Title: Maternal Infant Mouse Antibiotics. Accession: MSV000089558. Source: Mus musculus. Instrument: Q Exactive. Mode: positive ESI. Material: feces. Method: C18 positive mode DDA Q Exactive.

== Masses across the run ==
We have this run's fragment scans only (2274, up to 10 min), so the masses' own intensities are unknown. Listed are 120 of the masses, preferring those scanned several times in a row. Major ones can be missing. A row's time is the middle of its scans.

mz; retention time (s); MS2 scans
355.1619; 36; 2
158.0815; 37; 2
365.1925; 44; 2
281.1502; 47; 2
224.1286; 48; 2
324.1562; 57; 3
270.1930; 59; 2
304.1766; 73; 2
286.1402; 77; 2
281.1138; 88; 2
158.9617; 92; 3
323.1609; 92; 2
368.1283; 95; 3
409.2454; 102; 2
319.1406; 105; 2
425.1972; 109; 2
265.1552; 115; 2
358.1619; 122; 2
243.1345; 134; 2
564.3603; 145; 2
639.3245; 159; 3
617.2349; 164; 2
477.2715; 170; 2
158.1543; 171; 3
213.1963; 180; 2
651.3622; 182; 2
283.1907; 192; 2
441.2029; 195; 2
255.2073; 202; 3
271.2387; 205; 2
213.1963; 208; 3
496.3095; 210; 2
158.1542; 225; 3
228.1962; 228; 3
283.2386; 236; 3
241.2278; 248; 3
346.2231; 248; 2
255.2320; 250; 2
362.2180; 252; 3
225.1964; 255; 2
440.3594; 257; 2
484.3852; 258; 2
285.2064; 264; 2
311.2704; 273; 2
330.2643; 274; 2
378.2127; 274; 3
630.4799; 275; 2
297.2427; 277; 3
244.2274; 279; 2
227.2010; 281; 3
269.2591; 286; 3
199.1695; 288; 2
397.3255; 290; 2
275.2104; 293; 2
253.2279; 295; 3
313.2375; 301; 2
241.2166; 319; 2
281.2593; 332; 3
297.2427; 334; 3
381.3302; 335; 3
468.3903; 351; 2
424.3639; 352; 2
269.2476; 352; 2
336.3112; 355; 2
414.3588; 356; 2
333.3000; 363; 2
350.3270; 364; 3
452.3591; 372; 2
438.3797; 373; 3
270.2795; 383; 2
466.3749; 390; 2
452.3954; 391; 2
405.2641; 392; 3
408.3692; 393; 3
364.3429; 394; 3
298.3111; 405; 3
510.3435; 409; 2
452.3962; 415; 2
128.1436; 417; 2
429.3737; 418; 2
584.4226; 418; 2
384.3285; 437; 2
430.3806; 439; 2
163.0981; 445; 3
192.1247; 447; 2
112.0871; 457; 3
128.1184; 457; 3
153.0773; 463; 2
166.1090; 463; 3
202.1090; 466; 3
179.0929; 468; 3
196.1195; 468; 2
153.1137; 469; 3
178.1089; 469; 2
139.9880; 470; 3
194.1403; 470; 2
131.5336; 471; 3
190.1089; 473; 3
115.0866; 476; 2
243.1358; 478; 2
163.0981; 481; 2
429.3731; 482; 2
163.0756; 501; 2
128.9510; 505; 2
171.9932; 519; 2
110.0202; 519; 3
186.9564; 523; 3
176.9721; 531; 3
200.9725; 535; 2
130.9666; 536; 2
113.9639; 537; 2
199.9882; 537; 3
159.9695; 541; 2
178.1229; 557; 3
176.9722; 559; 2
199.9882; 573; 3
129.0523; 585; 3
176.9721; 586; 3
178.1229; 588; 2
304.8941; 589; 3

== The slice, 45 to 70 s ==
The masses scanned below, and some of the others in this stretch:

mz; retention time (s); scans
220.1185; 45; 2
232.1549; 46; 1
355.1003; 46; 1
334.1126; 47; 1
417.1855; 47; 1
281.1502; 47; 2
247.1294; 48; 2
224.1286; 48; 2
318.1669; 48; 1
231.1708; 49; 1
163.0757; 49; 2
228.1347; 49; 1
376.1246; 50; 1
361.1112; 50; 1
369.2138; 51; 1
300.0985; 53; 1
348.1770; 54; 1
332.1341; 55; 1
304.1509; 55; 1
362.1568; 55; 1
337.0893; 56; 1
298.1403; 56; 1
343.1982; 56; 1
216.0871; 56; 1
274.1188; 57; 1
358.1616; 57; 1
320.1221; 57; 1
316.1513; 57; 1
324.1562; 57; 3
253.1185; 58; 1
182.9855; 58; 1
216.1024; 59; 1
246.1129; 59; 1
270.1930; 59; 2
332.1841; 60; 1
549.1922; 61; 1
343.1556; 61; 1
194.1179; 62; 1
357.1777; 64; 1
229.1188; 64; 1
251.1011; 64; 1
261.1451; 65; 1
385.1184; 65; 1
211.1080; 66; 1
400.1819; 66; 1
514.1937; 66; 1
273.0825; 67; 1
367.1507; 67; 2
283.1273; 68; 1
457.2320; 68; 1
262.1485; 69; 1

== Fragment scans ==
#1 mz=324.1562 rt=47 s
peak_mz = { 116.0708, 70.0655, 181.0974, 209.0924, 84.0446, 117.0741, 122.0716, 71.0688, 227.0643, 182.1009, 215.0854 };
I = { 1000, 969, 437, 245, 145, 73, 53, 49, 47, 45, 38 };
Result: C15H22N3O5+; most likely C15H21N3O5 as [M+H]+. No structure assigned. Confidence 0.97.
Possible structures (probability):
O=C1CCC(C(=O)N2CCCC2C(=O)N2CCCC2C(=O)O)N1 as [M+H]+ (in silico): 0.23
Glu-Pro-Pro, NC(CCC(=O)O)C(=O)N1CCCC1C(=O)N1CCCC1C(=O)O as [M+H-H2O]+: 0.05
none of these: 0.72
Peak formulas, by exact mass:
70.0655 C4H8N+
84.0446 C4H6NO+
116.0708 C5H10NO2+
122.0716 C6H8N3+
181.0974 C9H13N2O2+
209.0924 C10H13N2O3+

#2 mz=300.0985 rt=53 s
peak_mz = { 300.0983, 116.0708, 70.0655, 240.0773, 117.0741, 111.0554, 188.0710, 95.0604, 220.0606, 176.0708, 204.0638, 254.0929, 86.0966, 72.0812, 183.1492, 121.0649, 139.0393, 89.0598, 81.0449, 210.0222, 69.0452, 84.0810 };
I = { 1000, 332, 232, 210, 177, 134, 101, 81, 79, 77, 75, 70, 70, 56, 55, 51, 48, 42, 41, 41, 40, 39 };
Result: Best ion formula, uncertain: C15H14N3O4+. Confidence 0.89.
Peak formulas, by exact mass:
69.0452 C3H5N2+
70.0655 C4H8N+
81.0449 C4H5N2+
95.0604 C5H7N2+
111.0554 C5H7N2O+
121.0649 C8H9O+
139.0393 C7H7O3+
176.0708 C10H10NO2+
188.0710 C11H10NO2+
220.0606 C11H10NO4+ (C4H4N2 lost)
240.0773 C13H10N3O2+ (C2H4O2 lost)
254.0929 C14H12N3O2+ (CH2O2 lost)
300.0983 C15H14N3O4+ (precursor)

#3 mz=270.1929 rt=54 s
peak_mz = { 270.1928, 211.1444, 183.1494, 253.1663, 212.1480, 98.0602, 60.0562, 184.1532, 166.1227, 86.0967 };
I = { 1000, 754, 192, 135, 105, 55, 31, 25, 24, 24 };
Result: Tentatively cyclo(L-Leu-Arg), CC(C)CC1NC(=O)C(CCCNC(=N)N)NC1=O or a related isomer (C12H23N5O2, [M+H]+). Confidence 0.51. Likely class: Carboxylic acids and derivatives.
Possible structures for C12H23N5O2 [M+H]+ (probability):
cyclo(L-Leu-Arg), CC(C)CC1NC(=O)C(CCCNC(=N)N)NC1=O: 0.36
CCC(C)C1NC(=O)C(CCCNC(=N)N)NC1=O (in silico): 0.08
none of these: 0.56
Peak formulas, by exact mass:
98.0602 C5H8NO+
183.1494 C10H19N2O+ (C2H5N3O lost)
211.1444 C11H19N2O2+ (CH5N3 lost)
253.1663 C12H21N4O2+ (NH3 lost)
270.1928 C12H24N5O2+ (precursor)

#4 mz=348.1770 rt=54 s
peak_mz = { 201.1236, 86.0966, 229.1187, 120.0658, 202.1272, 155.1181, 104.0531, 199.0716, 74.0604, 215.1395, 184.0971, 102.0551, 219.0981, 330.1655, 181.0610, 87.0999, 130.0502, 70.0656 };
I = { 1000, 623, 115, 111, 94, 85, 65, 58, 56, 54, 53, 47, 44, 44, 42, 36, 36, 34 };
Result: C14H26N3O7+; most likely C14H25N3O7 as [M+H]+. No structure assigned. Confidence 0.98.
Possible structures for C14H25N3O7 [M+H]+ (probability):
Asp-Leu-Thr, CC(C)CC(NC(=O)C(N)CC(=O)O)C(=O)NC(C(=O)O)C(C)O: 0.20
Asp-Ile-Thr, CCC(C)C(NC(=O)C(N)CC(=O)O)C(=O)NC(C(=O)O)C(C)O: 0.13
none of these: 0.67
Peak formulas, by exact mass:
74.0604 C3H8NO+
86.0966 C5H12N+
102.0551 C4H8NO2+
120.0658 C4H10NO3+
155.1181 C8H15N2O+
181.0610 C8H9N2O3+
184.0971 C9H14NO3+
199.0716 C8H11N2O4+
201.1236 C9H17N2O3+
215.1395 C10H19N2O3+
219.0981 C8H15N2O5+
229.1187 C10H17N2O4+
330.1655 C14H24N3O6+ (H2O lost)

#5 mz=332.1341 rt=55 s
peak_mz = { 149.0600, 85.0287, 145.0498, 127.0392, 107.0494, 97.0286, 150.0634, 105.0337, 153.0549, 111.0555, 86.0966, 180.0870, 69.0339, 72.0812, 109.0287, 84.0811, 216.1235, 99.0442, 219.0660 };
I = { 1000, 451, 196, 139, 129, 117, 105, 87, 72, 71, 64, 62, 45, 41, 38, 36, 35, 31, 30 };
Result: Tentatively O=C(O)Cc1ccc(OC2OC(CO)C(O)C(O)C2O)cc1 or a related isomer (C14H18O8, [M+NH4]+). Confidence 0.50.
Peak formulas, by exact mass:
69.0339 C4H5O+
85.0287 C4H5O2+
97.0286 C5H5O2+
105.0337 C7H5O+
107.0494 C7H7O+
127.0392 C6H7O3+
145.0498 C6H9O4+
149.0600 C9H9O2+
153.0549 C8H9O3+
180.0870 C6H14NO5+

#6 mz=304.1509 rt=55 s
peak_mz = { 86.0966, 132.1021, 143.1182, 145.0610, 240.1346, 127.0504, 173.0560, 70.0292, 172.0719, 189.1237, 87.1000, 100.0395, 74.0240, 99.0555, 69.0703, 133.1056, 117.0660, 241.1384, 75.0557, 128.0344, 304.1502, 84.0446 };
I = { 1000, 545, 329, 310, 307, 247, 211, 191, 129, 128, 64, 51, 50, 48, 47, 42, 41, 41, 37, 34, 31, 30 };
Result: C12H22N3O6+; most likely C12H21N3O6 as [M+H]+. No structure assigned. Confidence 0.98. Likely class: Polypeptides.
Possible structures for C12H21N3O6 [M+H]+ (probability):
Asp-Gly-Leu, CC(C)CC(NC(=O)CNC(=O)C(N)CC(=O)O)C(=O)O: 0.16
Asp-Gly-Ile, CCC(C)C(NC(=O)CNC(=O)C(N)CC(=O)O)C(=O)O: 0.09
none of these: 0.75
Peak formulas, by exact mass:
69.0703 C5H9+
70.0292 C3H4NO+
74.0240 C2H4NO2+
86.0966 C5H12N+
99.0555 C4H7N2O+
100.0395 C4H6NO2+
117.0660 C4H9N2O2+
127.0504 C5H7N2O2+
132.1021 C6H14NO2+
143.1182 C7H15N2O+
145.0610 C5H9N2O3+
172.0719 C6H10N3O3+
173.0560 C6H9N2O4+
189.1237 C8H17N2O3+
240.1346 C11H18N3O3+ (CH2O2 + H2O lost)
304.1502 C12H22N3O6+ (precursor)

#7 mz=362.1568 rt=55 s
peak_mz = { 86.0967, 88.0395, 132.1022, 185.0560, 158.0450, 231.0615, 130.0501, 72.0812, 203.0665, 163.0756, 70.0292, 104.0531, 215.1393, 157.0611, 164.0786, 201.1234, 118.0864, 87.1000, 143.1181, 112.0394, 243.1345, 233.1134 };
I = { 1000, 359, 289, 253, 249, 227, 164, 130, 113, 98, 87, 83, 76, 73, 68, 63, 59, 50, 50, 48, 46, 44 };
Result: C14H24N3O8+; most likely C14H23N3O8 as [M+H]+. No structure assigned. Confidence 0.99.
Possible structures for C14H23N3O8 [M+H]+ (probability):
Asp-Asp-Ile, CCC(C)C(NC(=O)C(CC(=O)O)NC(=O)C(N)CC(=O)O)C(=O)O: 0.10
Asp-Asp-Leu, CC(C)CC(NC(=O)C(CC(=O)O)NC(=O)C(N)CC(=O)O)C(=O)O: 0.08
none of these: 0.82
Peak formulas, by exact mass:
70.0292 C3H4NO+
72.0812 C4H10N+
86.0967 C5H12N+
88.0395 C3H6NO2+
112.0394 C5H6NO2+
118.0864 C5H12NO2+
130.0501 C5H8NO3+
132.1022 C6H14NO2+
143.1181 C7H15N2O+
157.0611 C6H9N2O3+
158.0450 C6H8NO4+
163.0756 C10H11O2+
185.0560 C7H9N2O4+
201.1234 C9H17N2O3+
203.0665 C7H11N2O5+
215.1393 C10H19N2O3+
231.0615 C8H11N2O6+
233.1134 C9H17N2O5+
243.1345 C11H19N2O4+

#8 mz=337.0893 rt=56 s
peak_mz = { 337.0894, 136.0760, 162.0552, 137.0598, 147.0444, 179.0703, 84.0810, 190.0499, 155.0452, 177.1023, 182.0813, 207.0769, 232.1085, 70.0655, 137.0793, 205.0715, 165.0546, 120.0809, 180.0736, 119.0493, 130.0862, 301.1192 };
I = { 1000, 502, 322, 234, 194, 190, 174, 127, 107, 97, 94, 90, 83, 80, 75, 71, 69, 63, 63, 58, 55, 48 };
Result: Appears at about the same time as scan 5, and together they fit one molecule, C14H18O8, as [M+NH4]+ there and [M+Na]+ here. From this scan alone: Small ions: 155.0452 C6H7N2O3+, 136.0760 C8H10NO+, 130.0862 C6H12NO2+, 120.0809 C8H10N+, 84.0810 C5H10N+, 70.0655 C4H8N+. Formula candidates: C12H21N2O5S2+, score 0.24.

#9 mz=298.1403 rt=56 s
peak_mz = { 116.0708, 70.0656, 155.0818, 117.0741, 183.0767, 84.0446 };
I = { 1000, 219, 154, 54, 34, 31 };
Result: Composition C13H20N3O5+; not identified further. Confidence 0.95.
Peak formulas, by exact mass:
70.0656 C4H8N+
116.0708 C5H10NO2+
155.0818 C7H11N2O2+

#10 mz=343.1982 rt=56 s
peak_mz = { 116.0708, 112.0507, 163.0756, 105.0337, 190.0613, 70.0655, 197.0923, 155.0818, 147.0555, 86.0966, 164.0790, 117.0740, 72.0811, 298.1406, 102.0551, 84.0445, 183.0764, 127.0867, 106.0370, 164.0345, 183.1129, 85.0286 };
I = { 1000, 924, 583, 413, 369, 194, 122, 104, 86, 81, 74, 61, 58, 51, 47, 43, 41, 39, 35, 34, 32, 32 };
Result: Best ion formula, uncertain: C15H27N4O5+. Another ion of the same compound would help confirm this. Confidence 0.68.
Peak formulas, by exact mass:
70.0655 C4H8N+
72.0811 C4H10N+
84.0445 C4H6NO+
86.0966 C5H12N+
102.0551 C4H8NO2+
105.0337 C7H5O+
112.0507 C4H6N3O+
116.0708 C5H10NO2+
147.0555 C8H7N2O+
155.0818 C7H11N2O2+
163.0756 C10H11O2+
183.0764 C8H11N2O3+
197.0923 C9H13N2O3+
298.1406 C13H20N3O5+ (C2H7N lost)

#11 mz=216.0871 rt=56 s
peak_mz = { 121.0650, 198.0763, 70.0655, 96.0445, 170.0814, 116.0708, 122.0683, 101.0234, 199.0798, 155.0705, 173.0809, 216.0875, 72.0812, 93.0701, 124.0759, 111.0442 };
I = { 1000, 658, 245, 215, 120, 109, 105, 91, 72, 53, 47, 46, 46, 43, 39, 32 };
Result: Likely Succinyl-L-proline, O=C(O)CCC(=O)N1CCCC1C(=O)O (C9H13NO5, [M+H]+). Confidence 0.86. Likely class: Carboxylic acids and derivatives.
Possible structures for C9H13NO5 [M+H]+ (probability):
Succinyl-L-proline, O=C(O)CCC(=O)N1CCCC1C(=O)O: 0.86
none of these: 0.14
Peak formulas, by exact mass:
70.0655 C4H8N+ pyrrolinium (proline/pyrrolidine immonium)
72.0812 C4H10N+
93.0701 C7H9+
96.0445 C5H6NO+
101.0234 C4H5O3+ from *C(=O)CCC(=O)O
116.0708 C5H10NO2+ from *N1CCCC1C(=O)O
121.0650 C8H9O+ (CH5NO4 lost)
155.0705 C8H11O3+ (CH3NO2 lost)
170.0814 C8H12NO3+ (CH2O2 lost)
173.0809 C8H13O4+ (HNCO lost)
198.0763 C9H12NO4+ (H2O lost)
216.0875 C9H14NO5+ (precursor)

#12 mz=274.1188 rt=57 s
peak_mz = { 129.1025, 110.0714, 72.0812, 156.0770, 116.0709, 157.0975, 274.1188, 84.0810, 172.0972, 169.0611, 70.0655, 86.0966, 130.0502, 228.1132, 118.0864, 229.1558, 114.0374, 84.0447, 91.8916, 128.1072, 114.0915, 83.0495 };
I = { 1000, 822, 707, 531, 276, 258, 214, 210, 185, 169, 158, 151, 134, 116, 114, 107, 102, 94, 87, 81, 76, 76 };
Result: Best ion formula, uncertain: C14H16N3O3+. Confidence 0.59.
Possible structures for C14H15N3O3 [M+H]+ (probability):
O=C(Cc1ccccc1)NC(Cc1cnc[nH]1)C(=O)O: 0.22
none of these: 0.78
Peak formulas, by exact mass:
70.0655 C4H8N+
72.0812 C4H10N+
83.0495 C5H7O+
84.0447 C4H6NO+
84.0810 C5H10N+
110.0714 C5H8N3+
114.0915 C6H12NO+
116.0709 C5H10NO2+
130.0502 C5H8NO3+
156.0770 C6H10N3O2+
169.0611 C7H9N2O3+
228.1132 C13H14N3O+ (CH2O2 lost)
274.1188 C14H16N3O3+ (precursor)

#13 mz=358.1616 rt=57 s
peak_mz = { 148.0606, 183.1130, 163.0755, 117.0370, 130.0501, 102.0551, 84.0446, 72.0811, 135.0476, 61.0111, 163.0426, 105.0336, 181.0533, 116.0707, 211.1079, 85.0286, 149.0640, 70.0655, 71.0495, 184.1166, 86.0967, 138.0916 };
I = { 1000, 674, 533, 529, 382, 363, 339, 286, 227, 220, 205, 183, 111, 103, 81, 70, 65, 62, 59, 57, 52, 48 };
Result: Best ion formula, uncertain: C15H24N3O7+. Another ion of the same compound would help confirm this. Confidence 0.59.
Peak formulas, by exact mass:
70.0655 C4H8N+
71.0495 C4H7O+
72.0811 C4H10N+
84.0446 C4H6NO+
85.0286 C4H5O2+
86.0967 C5H12N+
102.0551 C4H8NO2+
105.0336 C7H5O+
116.0707 C5H10NO2+
130.0501 C5H8NO3+
138.0916 C8H12NO+
148.0606 C5H10NO4+
163.0755 C10H11O2+
181.0533 C12H7NO+•
183.1130 C9H15N2O2+
211.1079 C10H15N2O3+

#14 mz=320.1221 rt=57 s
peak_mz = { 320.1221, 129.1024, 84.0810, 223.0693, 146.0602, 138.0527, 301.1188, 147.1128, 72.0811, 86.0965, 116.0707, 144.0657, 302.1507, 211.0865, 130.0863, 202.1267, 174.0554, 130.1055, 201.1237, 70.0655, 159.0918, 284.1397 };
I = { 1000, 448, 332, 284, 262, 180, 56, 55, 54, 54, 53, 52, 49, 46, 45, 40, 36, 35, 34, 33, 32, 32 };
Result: C13H19N3NaO5+; most likely C13H19N3O5 as [M+Na]+. No structure assigned. Another ion of the same compound would help confirm this. Confidence 0.80.
Peak formulas, by exact mass:
70.0655 C4H8N+
72.0811 C4H10N+
84.0810 C5H10N+
86.0965 C5H12N+
116.0707 C5H10NO2+
129.1024 C6H13N2O+
130.0863 C6H12NO2+
138.0527 C5H9NNaO2+
144.0657 C6H10NO3+
146.0602 C9H8NO+
147.1128 C6H15N2O2+
159.0918 C10H11N2+
174.0554 C10H8NO2+
201.1237 C9H17N2O3+
223.0693 C8H12N2NaO4+ (C5H7NO lost)
320.1221 C13H19N3NaO5+ (precursor)

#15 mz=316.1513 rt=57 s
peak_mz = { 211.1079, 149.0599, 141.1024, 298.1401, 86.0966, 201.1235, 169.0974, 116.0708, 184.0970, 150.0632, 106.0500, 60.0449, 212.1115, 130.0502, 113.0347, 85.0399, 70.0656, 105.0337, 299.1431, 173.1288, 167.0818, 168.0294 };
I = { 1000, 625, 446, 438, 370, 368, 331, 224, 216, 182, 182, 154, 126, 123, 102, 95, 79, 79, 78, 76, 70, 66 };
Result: Best ion formula, uncertain: C13H22N3O6+. Another ion of the same compound would help confirm this. Confidence 0.70.
Peak formulas, by exact mass:
60.0449 C2H6NO+
70.0656 C4H8N+
85.0399 C3H5N2O+
86.0966 C5H12N+
105.0337 C7H5O+
106.0500 C3H8NO3+
113.0347 C4H5N2O2+
116.0708 C5H10NO2+
130.0502 C5H8NO3+
141.1024 C7H13N2O+
149.0599 C9H9O2+
167.0818 C8H11N2O2+
168.0294 C7H6NO4+
169.0974 C8H13N2O2+
173.1288 C8H17N2O2+
184.0970 C9H14NO3+
201.1235 C9H17N2O3+
211.1079 C10H15N2O3+
298.1401 C13H20N3O5+ (H2O lost)

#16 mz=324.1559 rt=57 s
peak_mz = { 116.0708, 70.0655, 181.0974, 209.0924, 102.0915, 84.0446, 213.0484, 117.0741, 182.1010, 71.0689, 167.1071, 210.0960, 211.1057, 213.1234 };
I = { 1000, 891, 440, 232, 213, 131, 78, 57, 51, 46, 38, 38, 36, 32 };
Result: C15H22N3O5+; most likely C15H21N3O5 as [M+H]+. No structure assigned. Confidence 0.96.
Possible structures (probability):
O=C1CCC(C(=O)N2CCCC2C(=O)N2CCCC2C(=O)O)N1 as [M+H]+ (in silico): 0.23
Glu-Pro-Pro, NC(CCC(=O)O)C(=O)N1CCCC1C(=O)N1CCCC1C(=O)O as [M+H-H2O]+: 0.05
none of these: 0.72
Peak formulas, by exact mass:
70.0655 C4H8N+
84.0446 C4H6NO+
102.0915 C5H12NO+
116.0708 C5H10NO2+
181.0974 C9H13N2O2+
209.0924 C10H13N2O3+

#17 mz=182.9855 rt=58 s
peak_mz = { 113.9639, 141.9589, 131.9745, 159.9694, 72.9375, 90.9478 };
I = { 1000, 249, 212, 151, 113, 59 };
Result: Likely inorganic or metal-containing ion. Confidence 0.80.

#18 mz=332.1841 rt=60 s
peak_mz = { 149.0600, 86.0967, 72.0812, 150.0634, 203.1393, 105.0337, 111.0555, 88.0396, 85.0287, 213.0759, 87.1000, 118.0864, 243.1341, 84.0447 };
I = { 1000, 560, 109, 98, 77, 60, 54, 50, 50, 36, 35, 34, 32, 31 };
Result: Small ions: 111.0555 C5H7N2O+, 88.0396 C3H6NO2+, 86.0967 C5H12N+, 72.0812 C4H10N+.

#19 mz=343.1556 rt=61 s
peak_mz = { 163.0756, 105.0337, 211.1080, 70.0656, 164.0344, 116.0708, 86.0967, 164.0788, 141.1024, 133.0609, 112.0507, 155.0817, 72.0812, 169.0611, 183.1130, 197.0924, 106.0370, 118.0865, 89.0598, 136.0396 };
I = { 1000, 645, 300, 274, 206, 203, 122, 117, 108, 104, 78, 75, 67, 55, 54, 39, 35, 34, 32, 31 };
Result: Small ions: 141.1024 C7H13N2O+, 116.0708 C5H10NO2+, 112.0507 C4H6N3O+, 86.0967 C5H12N+, 72.0812 C4H10N+, 70.0656 C4H8N+. Formula candidates: C13H23N6O3S+, score 0.14.

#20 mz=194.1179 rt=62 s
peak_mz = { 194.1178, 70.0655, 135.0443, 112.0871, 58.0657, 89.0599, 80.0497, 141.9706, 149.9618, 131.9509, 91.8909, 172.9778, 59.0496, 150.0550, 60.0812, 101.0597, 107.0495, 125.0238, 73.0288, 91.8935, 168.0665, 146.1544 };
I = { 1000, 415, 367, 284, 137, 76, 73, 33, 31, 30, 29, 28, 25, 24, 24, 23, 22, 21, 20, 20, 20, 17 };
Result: C11H16NO2+; most likely C11H15NO2 as [M+H]+. No structure assigned. Confidence 0.87.
Peak formulas, by exact mass:
58.0657 C3H8N+
59.0496 C3H7O+
60.0812 C3H10N+
70.0655 C4H8N+
73.0288 C3H5O2+
80.0497 C5H6N+
101.0597 C5H9O2+ (C6H7N lost)
107.0495 C7H7O+ (C4H9NO lost)
135.0443 C8H7O2+ (C3H9N lost)
150.0550 C8H8NO2+ (C3H8 lost)
194.1178 C11H16NO2+ (precursor)

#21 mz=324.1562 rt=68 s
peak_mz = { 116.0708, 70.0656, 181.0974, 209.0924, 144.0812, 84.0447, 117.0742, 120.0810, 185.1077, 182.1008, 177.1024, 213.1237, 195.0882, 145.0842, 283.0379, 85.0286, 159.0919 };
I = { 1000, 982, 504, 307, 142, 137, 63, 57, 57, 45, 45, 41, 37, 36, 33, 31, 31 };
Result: C15H22N3O5+; most likely C15H21N3O5 as [M+H]+. No structure assigned. Confidence 0.95.
Possible structures (probability):
O=C1CCC(C(=O)N2CCCC2C(=O)N2CCCC2C(=O)O)N1 as [M+H]+ (in silico): 0.23
Glu-Pro-Pro, NC(CCC(=O)O)C(=O)N1CCCC1C(=O)N1CCCC1C(=O)O as [M+H-H2O]+: 0.05
none of these: 0.72
Peak formulas, by exact mass:
70.0656 C4H8N+
84.0447 C4H6NO+
116.0708 C5H10NO2+
120.0810 C8H10N+
144.0812 C10H10N+
177.1024 C10H13N2O+
181.0974 C9H13N2O2+
185.1077 C12H13N2+
209.0924 C10H13N2O3+
213.1237 C10H17N2O3+

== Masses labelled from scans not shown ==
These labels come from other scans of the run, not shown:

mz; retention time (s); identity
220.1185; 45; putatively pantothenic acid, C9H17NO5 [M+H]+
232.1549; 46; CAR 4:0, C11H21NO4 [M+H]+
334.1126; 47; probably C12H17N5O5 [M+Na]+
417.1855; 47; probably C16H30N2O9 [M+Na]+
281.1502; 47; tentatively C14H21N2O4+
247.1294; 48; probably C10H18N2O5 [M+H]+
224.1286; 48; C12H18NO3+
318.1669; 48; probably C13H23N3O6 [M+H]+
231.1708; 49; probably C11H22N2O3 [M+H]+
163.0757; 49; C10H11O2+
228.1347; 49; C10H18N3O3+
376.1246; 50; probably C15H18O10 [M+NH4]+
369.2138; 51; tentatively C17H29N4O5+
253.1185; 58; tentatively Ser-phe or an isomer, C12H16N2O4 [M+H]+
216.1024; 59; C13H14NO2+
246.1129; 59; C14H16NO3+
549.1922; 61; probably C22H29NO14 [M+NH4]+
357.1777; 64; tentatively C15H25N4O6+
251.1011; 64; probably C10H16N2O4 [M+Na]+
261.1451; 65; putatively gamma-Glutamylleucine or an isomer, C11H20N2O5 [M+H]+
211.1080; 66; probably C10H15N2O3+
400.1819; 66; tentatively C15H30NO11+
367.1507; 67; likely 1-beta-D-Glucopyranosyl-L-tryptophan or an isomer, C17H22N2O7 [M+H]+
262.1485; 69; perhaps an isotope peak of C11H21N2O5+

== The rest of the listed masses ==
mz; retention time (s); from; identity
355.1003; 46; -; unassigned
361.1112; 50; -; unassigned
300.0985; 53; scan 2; tentatively C15H14N3O4+
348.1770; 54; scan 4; probably C14H25N3O7 [M+H]+
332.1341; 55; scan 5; tentatively O=C(O)Cc1ccc(OC2OC(CO)C(O)C(O)C2O)cc1 or an isomer, C14H18O8 [M+NH4]+
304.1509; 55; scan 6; probably C12H21N3O6 [M+H]+
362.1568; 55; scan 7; probably C14H23N3O8 [M+H]+
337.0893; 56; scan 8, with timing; probably [M+Na]+ of the molecule that gives 332.1341 (tentatively O=C(O)Cc1ccc(OC2OC(CO)C(O)C(O)C2O)cc1 or an isomer)
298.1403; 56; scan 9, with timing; probably [M+H]+ of the molecule that gives 320.1221 (C13H19N3O5)
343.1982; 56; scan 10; tentatively C15H27N4O5+
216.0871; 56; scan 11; likely Succinyl-L-proline, C9H13NO5 [M+H]+
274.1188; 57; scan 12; tentatively C14H16N3O3+
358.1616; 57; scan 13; tentatively C15H24N3O7+
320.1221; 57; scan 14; probably C13H19N3O5 [M+Na]+
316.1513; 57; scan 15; tentatively C13H22N3O6+
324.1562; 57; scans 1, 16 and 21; probably C15H21N3O5 [M+H]+
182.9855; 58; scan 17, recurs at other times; probably an inorganic or metal-containing ion (perhaps background, or a peak's tail)
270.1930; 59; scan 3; tentatively cyclo(L-Leu-Arg) or an isomer, C12H23N5O2 [M+H]+
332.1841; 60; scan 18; unassigned
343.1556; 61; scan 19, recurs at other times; unassigned (perhaps background, or a peak's tail)
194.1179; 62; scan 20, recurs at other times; probably C11H15NO2 [M+H]+ (perhaps background, or a peak's tail)
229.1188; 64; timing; probably [M+H]+ of the molecule that gives 251.1011 (C10H16N2O4)
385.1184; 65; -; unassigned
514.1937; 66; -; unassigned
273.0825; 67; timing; probably [M+2Na-H]+ of the molecule that gives 251.1011 (C10H16N2O4)
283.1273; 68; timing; probably [M+Na]+ of the molecule that gives 261.1451 (putatively gamma-Glutamylleucine or an isomer)
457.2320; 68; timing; probably [2M+H]+ of the molecule that gives 251.1011 (C10H16N2O4)

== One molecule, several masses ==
- At 55 s, 2 masses probably come from one molecule, tentatively O=C(O)Cc1ccc(OC2OC(CO)C(O)C(O)C2O)cc1 or an isomer (C14H18O8): 332.1341 [M+NH4]+ and 337.0893 [M+Na]+.
- At 57 s, 2 masses probably come from one molecule, C13H19N3O5: 320.1221 [M+Na]+ and 298.1403 [M+H]+.
- At 64 s, 4 masses probably come from one molecule, C10H16N2O4: 251.1011 [M+Na]+, 229.1188 [M+H]+, 273.0825 [M+2Na-H]+ and 457.2320 [2M+H]+.
- At 65 s, 2 masses probably come from one molecule, putatively gamma-Glutamylleucine or an isomer (C11H20N2O5): 261.1451 [M+H]+ and 283.1273 [M+Na]+.